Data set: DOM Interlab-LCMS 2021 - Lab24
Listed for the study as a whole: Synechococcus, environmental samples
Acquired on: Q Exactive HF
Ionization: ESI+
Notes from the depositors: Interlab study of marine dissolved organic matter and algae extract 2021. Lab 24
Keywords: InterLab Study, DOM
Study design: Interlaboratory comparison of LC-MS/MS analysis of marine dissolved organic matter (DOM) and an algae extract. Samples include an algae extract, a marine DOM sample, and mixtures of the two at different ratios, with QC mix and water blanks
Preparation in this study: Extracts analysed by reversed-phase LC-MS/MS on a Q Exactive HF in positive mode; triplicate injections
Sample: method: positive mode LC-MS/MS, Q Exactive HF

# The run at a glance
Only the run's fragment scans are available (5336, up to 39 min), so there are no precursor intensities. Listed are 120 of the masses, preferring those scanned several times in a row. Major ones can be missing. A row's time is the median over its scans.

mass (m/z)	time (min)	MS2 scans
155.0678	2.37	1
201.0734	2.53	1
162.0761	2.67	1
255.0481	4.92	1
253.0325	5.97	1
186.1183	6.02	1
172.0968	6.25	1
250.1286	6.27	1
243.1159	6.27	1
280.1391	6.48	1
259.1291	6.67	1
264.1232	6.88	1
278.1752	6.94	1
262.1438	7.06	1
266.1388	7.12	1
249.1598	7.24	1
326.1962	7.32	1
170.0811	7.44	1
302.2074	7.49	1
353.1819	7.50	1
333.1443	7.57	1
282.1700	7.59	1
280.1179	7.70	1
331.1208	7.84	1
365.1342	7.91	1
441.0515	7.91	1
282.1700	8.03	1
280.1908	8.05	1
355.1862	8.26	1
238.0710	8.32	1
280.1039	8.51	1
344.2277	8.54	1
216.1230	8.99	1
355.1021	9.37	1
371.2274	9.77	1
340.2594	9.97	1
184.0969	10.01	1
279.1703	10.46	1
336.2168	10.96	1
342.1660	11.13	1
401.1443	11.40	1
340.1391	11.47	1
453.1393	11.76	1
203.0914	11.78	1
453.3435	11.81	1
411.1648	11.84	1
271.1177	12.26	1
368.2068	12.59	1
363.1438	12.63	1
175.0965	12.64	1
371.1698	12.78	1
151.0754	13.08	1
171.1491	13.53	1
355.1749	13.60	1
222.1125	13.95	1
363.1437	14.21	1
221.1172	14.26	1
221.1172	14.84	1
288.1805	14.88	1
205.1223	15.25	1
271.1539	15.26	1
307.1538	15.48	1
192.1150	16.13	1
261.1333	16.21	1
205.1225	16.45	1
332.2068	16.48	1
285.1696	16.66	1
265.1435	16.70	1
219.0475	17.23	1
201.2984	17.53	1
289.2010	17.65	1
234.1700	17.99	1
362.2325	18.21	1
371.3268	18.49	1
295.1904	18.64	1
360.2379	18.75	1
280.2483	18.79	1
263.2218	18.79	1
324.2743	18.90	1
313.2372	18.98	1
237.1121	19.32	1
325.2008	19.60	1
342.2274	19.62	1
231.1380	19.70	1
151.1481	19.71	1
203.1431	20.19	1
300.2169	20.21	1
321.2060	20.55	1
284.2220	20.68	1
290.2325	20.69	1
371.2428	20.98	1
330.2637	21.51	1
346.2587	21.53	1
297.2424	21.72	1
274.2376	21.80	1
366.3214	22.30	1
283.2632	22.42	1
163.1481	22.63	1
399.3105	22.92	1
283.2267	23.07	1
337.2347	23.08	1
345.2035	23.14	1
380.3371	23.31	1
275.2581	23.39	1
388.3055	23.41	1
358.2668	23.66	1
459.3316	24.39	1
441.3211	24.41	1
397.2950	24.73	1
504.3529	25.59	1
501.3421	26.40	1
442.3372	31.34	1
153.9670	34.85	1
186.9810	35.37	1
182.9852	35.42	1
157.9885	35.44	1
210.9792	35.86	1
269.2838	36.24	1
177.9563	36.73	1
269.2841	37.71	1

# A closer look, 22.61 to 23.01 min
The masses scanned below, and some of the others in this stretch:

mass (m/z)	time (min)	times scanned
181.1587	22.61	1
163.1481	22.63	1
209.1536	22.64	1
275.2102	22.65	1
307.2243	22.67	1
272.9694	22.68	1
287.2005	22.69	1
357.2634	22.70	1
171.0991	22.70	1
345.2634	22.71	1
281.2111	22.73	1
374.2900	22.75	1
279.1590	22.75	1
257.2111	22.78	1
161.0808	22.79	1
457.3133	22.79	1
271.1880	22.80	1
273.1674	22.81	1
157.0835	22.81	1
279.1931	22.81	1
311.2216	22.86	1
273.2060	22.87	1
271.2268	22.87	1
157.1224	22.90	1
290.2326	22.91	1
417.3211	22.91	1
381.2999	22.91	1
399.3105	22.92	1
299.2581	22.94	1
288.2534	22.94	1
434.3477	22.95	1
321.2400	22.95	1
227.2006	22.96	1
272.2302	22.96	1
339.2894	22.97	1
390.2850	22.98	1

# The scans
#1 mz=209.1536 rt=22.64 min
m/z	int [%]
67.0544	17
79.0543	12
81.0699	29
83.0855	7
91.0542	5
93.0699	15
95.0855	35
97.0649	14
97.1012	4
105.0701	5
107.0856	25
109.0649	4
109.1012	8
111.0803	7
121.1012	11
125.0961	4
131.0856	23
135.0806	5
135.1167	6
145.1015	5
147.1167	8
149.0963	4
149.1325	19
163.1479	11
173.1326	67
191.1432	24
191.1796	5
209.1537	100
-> Ion formula C13H21O2+; adduct and structure open. Estimated probability 1.00.
Peak formulas, by exact mass: 209.1537 = C13H21O2+ (precursor) | 191.1432 = C13H19O+ (loss of H2O) | 173.1326 = C13H17+ (loss of 2 H2O) | 163.1479 = C12H19+ (loss of CH2O2) | 149.1325 = C11H17+ (loss of C2H4O2) | 149.0963 = C10H13O+ (loss of C3H8O) | 147.1167 = C11H15+ (loss of C2H6O2) | 145.1015 = C11H13+ | 135.1167 = C10H15+ (loss of C3H6O2) | 135.0806 = C9H11O+ (loss of C4H10O) | 131.0856 = C10H11+ | 125.0961 = C8H13O+ (loss of C5H8O) | 121.1012 = C9H13+ (loss of C4H8O2) | 111.0803 = C7H11O+ (loss of C6H10O) | 109.1012 = C8H13+ | 109.0649 = C7H9O+ | 107.0856 = C8H11+ | 105.0701 = C8H9+ | 97.1012 = C7H13+ | 97.0649 = C6H9O+ | 95.0855 = C7H11+ | 93.0699 = C7H9+ | 91.0542 = C7H7+ | 83.0855 = C6H11+ | 81.0699 = C6H9+ | 79.0543 = C6H7+ | 67.0544 = C5H7+

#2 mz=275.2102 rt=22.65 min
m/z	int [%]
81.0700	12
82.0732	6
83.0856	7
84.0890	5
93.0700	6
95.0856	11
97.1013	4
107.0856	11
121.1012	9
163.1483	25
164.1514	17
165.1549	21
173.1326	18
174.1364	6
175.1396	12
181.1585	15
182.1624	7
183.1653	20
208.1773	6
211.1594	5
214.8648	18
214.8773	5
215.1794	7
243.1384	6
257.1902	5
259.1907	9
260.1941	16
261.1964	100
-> By mass alone: 173.1326 C13H17+, 163.1483 C12H19+, 121.1012 C9H13+, 107.0856 C8H11+, 95.0856 C7H11+, 93.0700 C7H9+, 83.0856 C6H11+, 81.0700 C6H9+.

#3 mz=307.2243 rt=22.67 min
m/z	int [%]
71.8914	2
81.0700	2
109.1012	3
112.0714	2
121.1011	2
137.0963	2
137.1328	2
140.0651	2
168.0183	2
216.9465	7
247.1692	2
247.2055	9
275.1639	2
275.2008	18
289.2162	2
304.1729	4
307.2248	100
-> Ion formula C17H32NaO3+; adduct and structure open. Another ion of the same compound would help confirm this.

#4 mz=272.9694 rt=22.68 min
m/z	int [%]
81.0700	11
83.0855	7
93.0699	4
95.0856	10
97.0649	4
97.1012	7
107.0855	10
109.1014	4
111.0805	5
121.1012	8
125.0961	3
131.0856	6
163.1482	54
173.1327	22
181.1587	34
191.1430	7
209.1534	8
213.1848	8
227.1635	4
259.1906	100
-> Unassigned.

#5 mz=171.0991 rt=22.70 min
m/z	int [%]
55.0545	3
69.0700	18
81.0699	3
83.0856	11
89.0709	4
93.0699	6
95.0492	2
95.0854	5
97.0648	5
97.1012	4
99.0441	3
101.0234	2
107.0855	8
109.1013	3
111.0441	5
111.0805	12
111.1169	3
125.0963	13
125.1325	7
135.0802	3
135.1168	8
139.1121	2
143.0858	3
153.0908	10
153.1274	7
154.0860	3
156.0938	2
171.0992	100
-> By mass alone: 111.0441 C6H7O2+, 99.0441 C5H7O2+, 97.0648 C6H9O+, 95.0492 C6H7O+.

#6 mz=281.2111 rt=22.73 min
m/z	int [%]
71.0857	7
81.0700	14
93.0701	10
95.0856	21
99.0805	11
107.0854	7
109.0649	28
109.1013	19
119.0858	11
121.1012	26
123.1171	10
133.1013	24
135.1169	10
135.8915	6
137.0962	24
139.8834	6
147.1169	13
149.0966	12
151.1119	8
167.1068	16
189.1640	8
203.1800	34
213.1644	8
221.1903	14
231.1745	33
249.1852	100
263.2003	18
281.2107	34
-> Ion formula C17H29O3+; adduct and structure open. Estimated probability 1.00.
Peak formulas, by exact mass: 281.2107 = C17H29O3+ (precursor) | 263.2003 = C17H27O2+ (loss of H2O) | 249.1852 = C16H25O2+ (loss of CH4O) | 231.1745 = C16H23O+ | 221.1903 = C15H25O+ (loss of C2H4O2) | 213.1644 = C16H21+ | 203.1800 = C15H23+ (loss of C2H6O3) | 189.1640 = C14H21+ (loss of C3H8O3) | 167.1068 = C10H15O2+ | 151.1119 = C10H15O+ | 149.0966 = C10H13O+ | 147.1169 = C11H15+ | 137.0962 = C9H13O+ | 135.1169 = C10H15+ | 133.1013 = C10H13+ | 123.1171 = C9H15+ | 121.1012 = C9H13+ | 119.0858 = C9H11+ | 109.1013 = C8H13+ | 109.0649 = C7H9O+ | 107.0854 = C8H11+ | 99.0805 = C6H11O+ | 95.0856 = C7H11+ | 93.0701 = C7H9+ | 81.0700 = C6H9+ | 71.0857 = C5H11+

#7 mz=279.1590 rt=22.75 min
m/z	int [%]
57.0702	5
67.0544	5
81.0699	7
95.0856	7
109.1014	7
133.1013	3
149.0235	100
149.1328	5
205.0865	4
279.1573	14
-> Ion formula C16H23O4+; adduct and structure open. Possibly formed in the source. Estimated probability 1.00.
Peak formulas, by exact mass: 279.1573 = C16H23O4+ (precursor) | 149.1328 = C11H17+ | 149.0235 = C8H5O3+ | 109.1014 = C8H13+ | 95.0856 = C7H11+ | 81.0699 = C6H9+ | 67.0544 = C5H7+ | 57.0702 = C4H9+

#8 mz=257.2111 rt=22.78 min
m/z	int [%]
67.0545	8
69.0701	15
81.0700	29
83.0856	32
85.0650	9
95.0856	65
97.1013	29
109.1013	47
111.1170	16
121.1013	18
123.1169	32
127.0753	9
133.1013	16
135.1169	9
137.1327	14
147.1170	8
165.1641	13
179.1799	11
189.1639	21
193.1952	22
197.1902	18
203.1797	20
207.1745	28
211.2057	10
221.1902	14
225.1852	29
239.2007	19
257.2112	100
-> Ion formula C15H29O3+; adduct and structure open. Estimated probability 1.00.
Peak formulas, by exact mass: 257.2112 = C15H29O3+ (precursor) | 239.2007 = C15H27O2+ (loss of H2O) | 225.1852 = C14H25O2+ (loss of CH4O) | 221.1902 = C15H25O+ (loss of 2 H2O) | 211.2057 = C14H27O+ (loss of CH2O2) | 207.1745 = C14H23O+ | 203.1797 = C15H23+ (loss of 3 H2O) | 197.1902 = C13H25O+ (loss of C2H4O2) | 193.1952 = C14H25+ (loss of CH2O2 + H2O) | 189.1639 = C14H21+ | 179.1799 = C13H23+ (loss of C2H6O3) | 165.1641 = C12H21+ (loss of C3H8O3) | 137.1327 = C10H17+ | 135.1169 = C10H15+ | 133.1013 = C10H13+ | 127.0753 = C7H11O2+ | 123.1169 = C9H15+ | 121.1013 = C9H13+ | 111.1170 = C8H15+ | 109.1013 = C8H13+ | 97.1013 = C7H13+ | 95.0856 = C7H11+ | 85.0650 = C5H9O+ | 83.0856 = C6H11+ | 81.0700 = C6H9+ | 69.0701 = C5H9+ | 67.0545 = C5H7+

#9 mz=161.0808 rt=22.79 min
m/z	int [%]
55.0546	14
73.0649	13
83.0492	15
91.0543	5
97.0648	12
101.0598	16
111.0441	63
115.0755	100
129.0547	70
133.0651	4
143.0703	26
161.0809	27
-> Ion formula C7H13O4+; adduct and structure open. Estimated probability 1.00.
Peak formulas, by exact mass: 161.0809 = C7H13O4+ (precursor) | 143.0703 = C7H11O3+ (loss of H2O) | 129.0547 = C6H9O3+ (loss of CH4O) | 115.0755 = C6H11O2+ (loss of CH2O2) | 111.0441 = C6H7O2+ | 101.0598 = C5H9O2+ (loss of C2H4O2) | 97.0648 = C6H9O+ (loss of CH2O2 + H2O) | 83.0492 = C5H7O+ (loss of C2H6O3) | 73.0649 = C4H9O+ (loss of C3H4O3) | 55.0546 = C4H7+

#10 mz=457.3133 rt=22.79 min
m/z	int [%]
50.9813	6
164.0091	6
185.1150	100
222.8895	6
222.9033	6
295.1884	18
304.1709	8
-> Unassigned.

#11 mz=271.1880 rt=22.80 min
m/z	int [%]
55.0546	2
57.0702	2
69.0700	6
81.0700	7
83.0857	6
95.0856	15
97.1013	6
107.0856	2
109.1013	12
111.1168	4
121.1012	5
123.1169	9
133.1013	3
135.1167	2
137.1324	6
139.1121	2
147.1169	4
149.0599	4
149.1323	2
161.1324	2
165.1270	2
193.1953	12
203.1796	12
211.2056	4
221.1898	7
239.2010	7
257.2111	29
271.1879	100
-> By mass alone: 69.0700 C5H9+, 57.0702 C4H9+, 55.0546 C4H7+.

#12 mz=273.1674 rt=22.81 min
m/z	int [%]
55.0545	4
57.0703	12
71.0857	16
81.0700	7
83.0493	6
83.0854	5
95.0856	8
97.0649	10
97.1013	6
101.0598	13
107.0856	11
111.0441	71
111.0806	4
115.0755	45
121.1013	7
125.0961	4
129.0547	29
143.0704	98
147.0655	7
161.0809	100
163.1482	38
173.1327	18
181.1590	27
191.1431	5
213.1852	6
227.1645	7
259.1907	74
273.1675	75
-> By mass alone: 173.1327 C13H17+, 163.1482 C12H19+, 121.1013 C9H13+, 107.0856 C8H11+, 97.1013 C7H13+, 95.0856 C7H11+, 81.0700 C6H9+, 71.0857 C5H11+, 57.0703 C4H9+.

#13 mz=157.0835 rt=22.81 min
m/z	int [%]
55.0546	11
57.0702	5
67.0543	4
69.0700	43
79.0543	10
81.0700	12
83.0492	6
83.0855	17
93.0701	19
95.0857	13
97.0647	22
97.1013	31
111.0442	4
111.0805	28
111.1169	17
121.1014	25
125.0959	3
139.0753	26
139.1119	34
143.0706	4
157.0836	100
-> Ion C6H14NaO3+, likely [M+Na]+ of C6H14O3; structure open.

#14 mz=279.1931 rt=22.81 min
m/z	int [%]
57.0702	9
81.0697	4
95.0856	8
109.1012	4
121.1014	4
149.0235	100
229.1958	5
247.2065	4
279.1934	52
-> Ion formula C15H28NaO3+; adduct and structure open. Another ion of the same compound would help confirm this.

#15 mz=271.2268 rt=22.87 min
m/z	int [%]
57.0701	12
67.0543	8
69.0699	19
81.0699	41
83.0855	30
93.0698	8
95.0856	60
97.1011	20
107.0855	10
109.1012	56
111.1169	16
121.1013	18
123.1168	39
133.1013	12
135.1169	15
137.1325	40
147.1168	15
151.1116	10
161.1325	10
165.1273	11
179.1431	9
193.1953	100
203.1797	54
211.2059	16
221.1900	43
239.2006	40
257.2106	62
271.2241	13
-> Ion formula C16H31O3+; adduct and structure open. Estimated probability 1.00.
Peak formulas, by exact mass: 271.2241 = C16H31O3+ (precursor) | 257.2106 = C15H29O3+ (loss of CH2) | 239.2006 = C15H27O2+ (loss of CH4O) | 221.1900 = C15H25O+ | 211.2059 = C14H27O+ (loss of C2H4O2) | 203.1797 = C15H23+ | 193.1953 = C14H25+ (loss of C2H6O3) | 147.1168 = C11H15+ | 137.1325 = C10H17+ | 135.1169 = C10H15+ | 133.1013 = C10H13+ | 123.1168 = C9H15+ | 121.1013 = C9H13+ | 111.1169 = C8H15+ | 109.1012 = C8H13+ | 107.0855 = C8H11+ | 97.1011 = C7H13+ | 95.0856 = C7H11+ | 93.0698 = C7H9+ | 83.0855 = C6H11+ | 81.0699 = C6H9+ | 69.0699 = C5H9+ | 67.0543 = C5H7+ | 57.0701 = C4H9+

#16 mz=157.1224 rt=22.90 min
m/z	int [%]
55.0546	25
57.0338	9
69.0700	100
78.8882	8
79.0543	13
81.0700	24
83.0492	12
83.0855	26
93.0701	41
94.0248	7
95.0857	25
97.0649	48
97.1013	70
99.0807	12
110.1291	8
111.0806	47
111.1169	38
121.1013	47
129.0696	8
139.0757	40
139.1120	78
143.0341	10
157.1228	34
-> Ion C9H17O2+, likely [M+H]+ of C9H16O2; structure open. Estimated probability 0.94.
Peak formulas, by exact mass: 157.1228 = C9H17O2+ (precursor) | 139.1120 = C9H15O+ (loss of H2O) | 121.1013 = C9H13+ (loss of 2 H2O) | 111.1169 = C8H15+ (loss of CH2O2) | 111.0806 = C7H11O+ (loss of C2H6O) | 99.0807 = C6H11O+ (loss of C3H6O) | 97.1013 = C7H13+ (loss of C2H4O2) | 97.0649 = C6H9O+ (loss of C3H8O) | 95.0857 = C7H11+ (loss of C2H6O2) | 93.0701 = C7H9+ | 83.0855 = C6H11+ (loss of C3H6O2) | 83.0492 = C5H7O+ (loss of C4H10O) | 81.0700 = C6H9+ (loss of C3H8O2) | 79.0543 = C6H7+ | 69.0700 = C5H9+ (loss of C4H8O2) | 57.0338 = C3H5O+ | 55.0546 = C4H7+
Structure candidates for C9H16O2 [M+H]+, most likely first: Hept-trans-2-en-1-yl acetate, CCCCC=CCOC(C)=O 0.03 | hex-2-en-1-yl propanoate, CCCC=CCOC(=O)CC 0.03 | Delta-nonalactone, CCCCC1CCCC(=O)O1 0.03 | Allyl hexanoate, C=CCOC(=O)CCCCC 0.03 | something else 0.88

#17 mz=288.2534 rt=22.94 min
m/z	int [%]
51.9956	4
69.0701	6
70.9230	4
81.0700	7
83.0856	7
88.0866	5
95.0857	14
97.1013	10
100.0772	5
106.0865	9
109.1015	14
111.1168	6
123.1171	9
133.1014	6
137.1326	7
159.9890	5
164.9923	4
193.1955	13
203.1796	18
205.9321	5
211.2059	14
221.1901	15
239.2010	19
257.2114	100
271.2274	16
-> Ion formula C16H34NO3+; adduct and structure open. Estimated probability 1.00. Likely class: Fatty Acyls.
Peak formulas, by exact mass: 271.2274 = C16H31O3+ (loss of NH3) | 257.2114 = C15H29O3+ (loss of CH5N) | 239.2010 = C15H27O2+ | 221.1901 = C15H25O+ | 211.2059 = C14H27O+ (loss of C2H7NO2) | 203.1796 = C15H23+ | 193.1955 = C14H25+ | 137.1326 = C10H17+ | 133.1014 = C10H13+ | 123.1171 = C9H15+ | 111.1168 = C8H15+ | 109.1015 = C8H13+ | 97.1013 = C7H13+ | 95.0857 = C7H11+ | 83.0856 = C6H11+ | 81.0700 = C6H9+ | 69.0701 = C5H9+

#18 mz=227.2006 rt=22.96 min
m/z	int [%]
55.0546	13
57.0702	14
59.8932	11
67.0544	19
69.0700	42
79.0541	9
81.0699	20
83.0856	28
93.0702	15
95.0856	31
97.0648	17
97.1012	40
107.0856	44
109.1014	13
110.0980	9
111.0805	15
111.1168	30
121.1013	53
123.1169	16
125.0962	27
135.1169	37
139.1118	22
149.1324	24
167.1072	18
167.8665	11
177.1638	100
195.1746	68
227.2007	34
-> Ion formula C14H27O2+; adduct and structure open. Estimated probability 1.00. Likely class: Fatty Acyls.
Peak formulas, by exact mass: 227.2007 = C14H27O2+ (precursor) | 195.1746 = C13H23O+ (loss of CH4O) | 177.1638 = C13H21+ | 149.1324 = C11H17+ | 139.1118 = C9H15O+ (loss of C5H12O) | 125.0962 = C8H13O+ | 123.1169 = C9H15+ | 121.1013 = C9H13+ | 111.1168 = C8H15+ | 111.0805 = C7H11O+ | 109.1014 = C8H13+ | 107.0856 = C8H11+ | 97.1012 = C7H13+ | 97.0648 = C6H9O+ | 95.0856 = C7H11+ | 93.0702 = C7H9+ | 83.0856 = C6H11+ | 81.0699 = C6H9+ | 79.0541 = C6H7+ | 69.0700 = C5H9+ | 67.0544 = C5H7+ | 57.0702 = C4H9+ | 55.0546 = C4H7+

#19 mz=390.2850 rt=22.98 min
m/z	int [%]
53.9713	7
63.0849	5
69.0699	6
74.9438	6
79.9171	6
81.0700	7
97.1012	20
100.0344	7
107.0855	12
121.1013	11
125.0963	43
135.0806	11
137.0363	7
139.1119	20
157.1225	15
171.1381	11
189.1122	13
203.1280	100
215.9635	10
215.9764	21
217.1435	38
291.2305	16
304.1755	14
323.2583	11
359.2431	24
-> Ion C20H40NO6+, likely [M+NH4]+ of C20H36O6; structure open. Estimated probability 0.95.
Peak formulas, by exact mass: 359.2431 = C19H35O6+ (loss of CH5N) | 304.1755 = C14H26NO6+ (loss of C6H14) | 217.1435 = C11H21O4+ | 203.1280 = C10H19O4+ | 189.1122 = C9H17O4+ | 171.1381 = C10H19O2+ | 157.1225 = C9H17O2+ | 139.1119 = C9H15O+ | 135.0806 = C9H11O+ | 125.0963 = C8H13O+ | 121.1013 = C9H13+ | 107.0855 = C8H11+ | 97.1012 = C7H13+ | 81.0700 = C6H9+ | 69.0699 = C5H9+

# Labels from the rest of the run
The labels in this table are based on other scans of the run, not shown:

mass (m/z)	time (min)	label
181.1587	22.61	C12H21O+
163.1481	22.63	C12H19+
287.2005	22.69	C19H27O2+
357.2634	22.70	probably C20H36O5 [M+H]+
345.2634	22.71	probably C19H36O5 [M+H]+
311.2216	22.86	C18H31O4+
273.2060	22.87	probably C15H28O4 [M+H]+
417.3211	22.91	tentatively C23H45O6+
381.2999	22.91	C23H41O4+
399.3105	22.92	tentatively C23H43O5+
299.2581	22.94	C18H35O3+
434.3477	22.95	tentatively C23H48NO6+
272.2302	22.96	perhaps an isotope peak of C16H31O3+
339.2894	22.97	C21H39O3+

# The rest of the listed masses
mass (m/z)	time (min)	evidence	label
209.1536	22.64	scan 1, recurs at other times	C13H21O2+ (perhaps background, or a peak's tail)
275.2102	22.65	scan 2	unknown
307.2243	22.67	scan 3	probably C17H32NaO3+
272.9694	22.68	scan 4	unknown
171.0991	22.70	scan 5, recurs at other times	unknown (perhaps background, or a peak's tail)
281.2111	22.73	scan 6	C17H29O3+
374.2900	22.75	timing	probably [M+NH4]+ of the molecule that gives 357.2634 (C20H36O5)
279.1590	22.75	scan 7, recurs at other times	C16H23O4+ (perhaps background, or a peak's tail)
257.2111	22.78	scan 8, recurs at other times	C15H29O3+ (perhaps background, or a peak's tail)
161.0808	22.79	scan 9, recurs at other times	C7H13O4+ (perhaps background, or a peak's tail)
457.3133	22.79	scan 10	unknown
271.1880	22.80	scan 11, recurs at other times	unknown (perhaps background, or a peak's tail)
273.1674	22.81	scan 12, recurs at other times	unknown (perhaps background, or a peak's tail)
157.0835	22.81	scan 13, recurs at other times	probably C6H14O3 [M+Na]+ (perhaps background, or a peak's tail)
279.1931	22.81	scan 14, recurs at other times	probably C15H28NaO3+ (perhaps background, or a peak's tail)
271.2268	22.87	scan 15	C16H31O3+
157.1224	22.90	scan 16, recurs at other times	probably C9H16O2 [M+H]+ (perhaps background, or a peak's tail)
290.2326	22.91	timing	probably [M+NH4]+ of the molecule that gives 273.2060 (C15H28O4)
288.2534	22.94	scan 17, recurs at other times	C16H34NO3+ (perhaps background, or a peak's tail)
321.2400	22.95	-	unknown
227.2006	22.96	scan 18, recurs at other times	C14H27O2+ (perhaps background, or a peak's tail)
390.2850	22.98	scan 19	probably C20H36O6 [M+NH4]+

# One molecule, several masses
- At 22.70 min, 2 masses probably come from one molecule, C20H36O5: 357.2634 [M+H]+ and 374.2900 [M+NH4]+.
- At 22.87 min, 2 masses probably come from one molecule, C15H28O4: 273.2060 [M+H]+ and 290.2326 [M+NH4]+.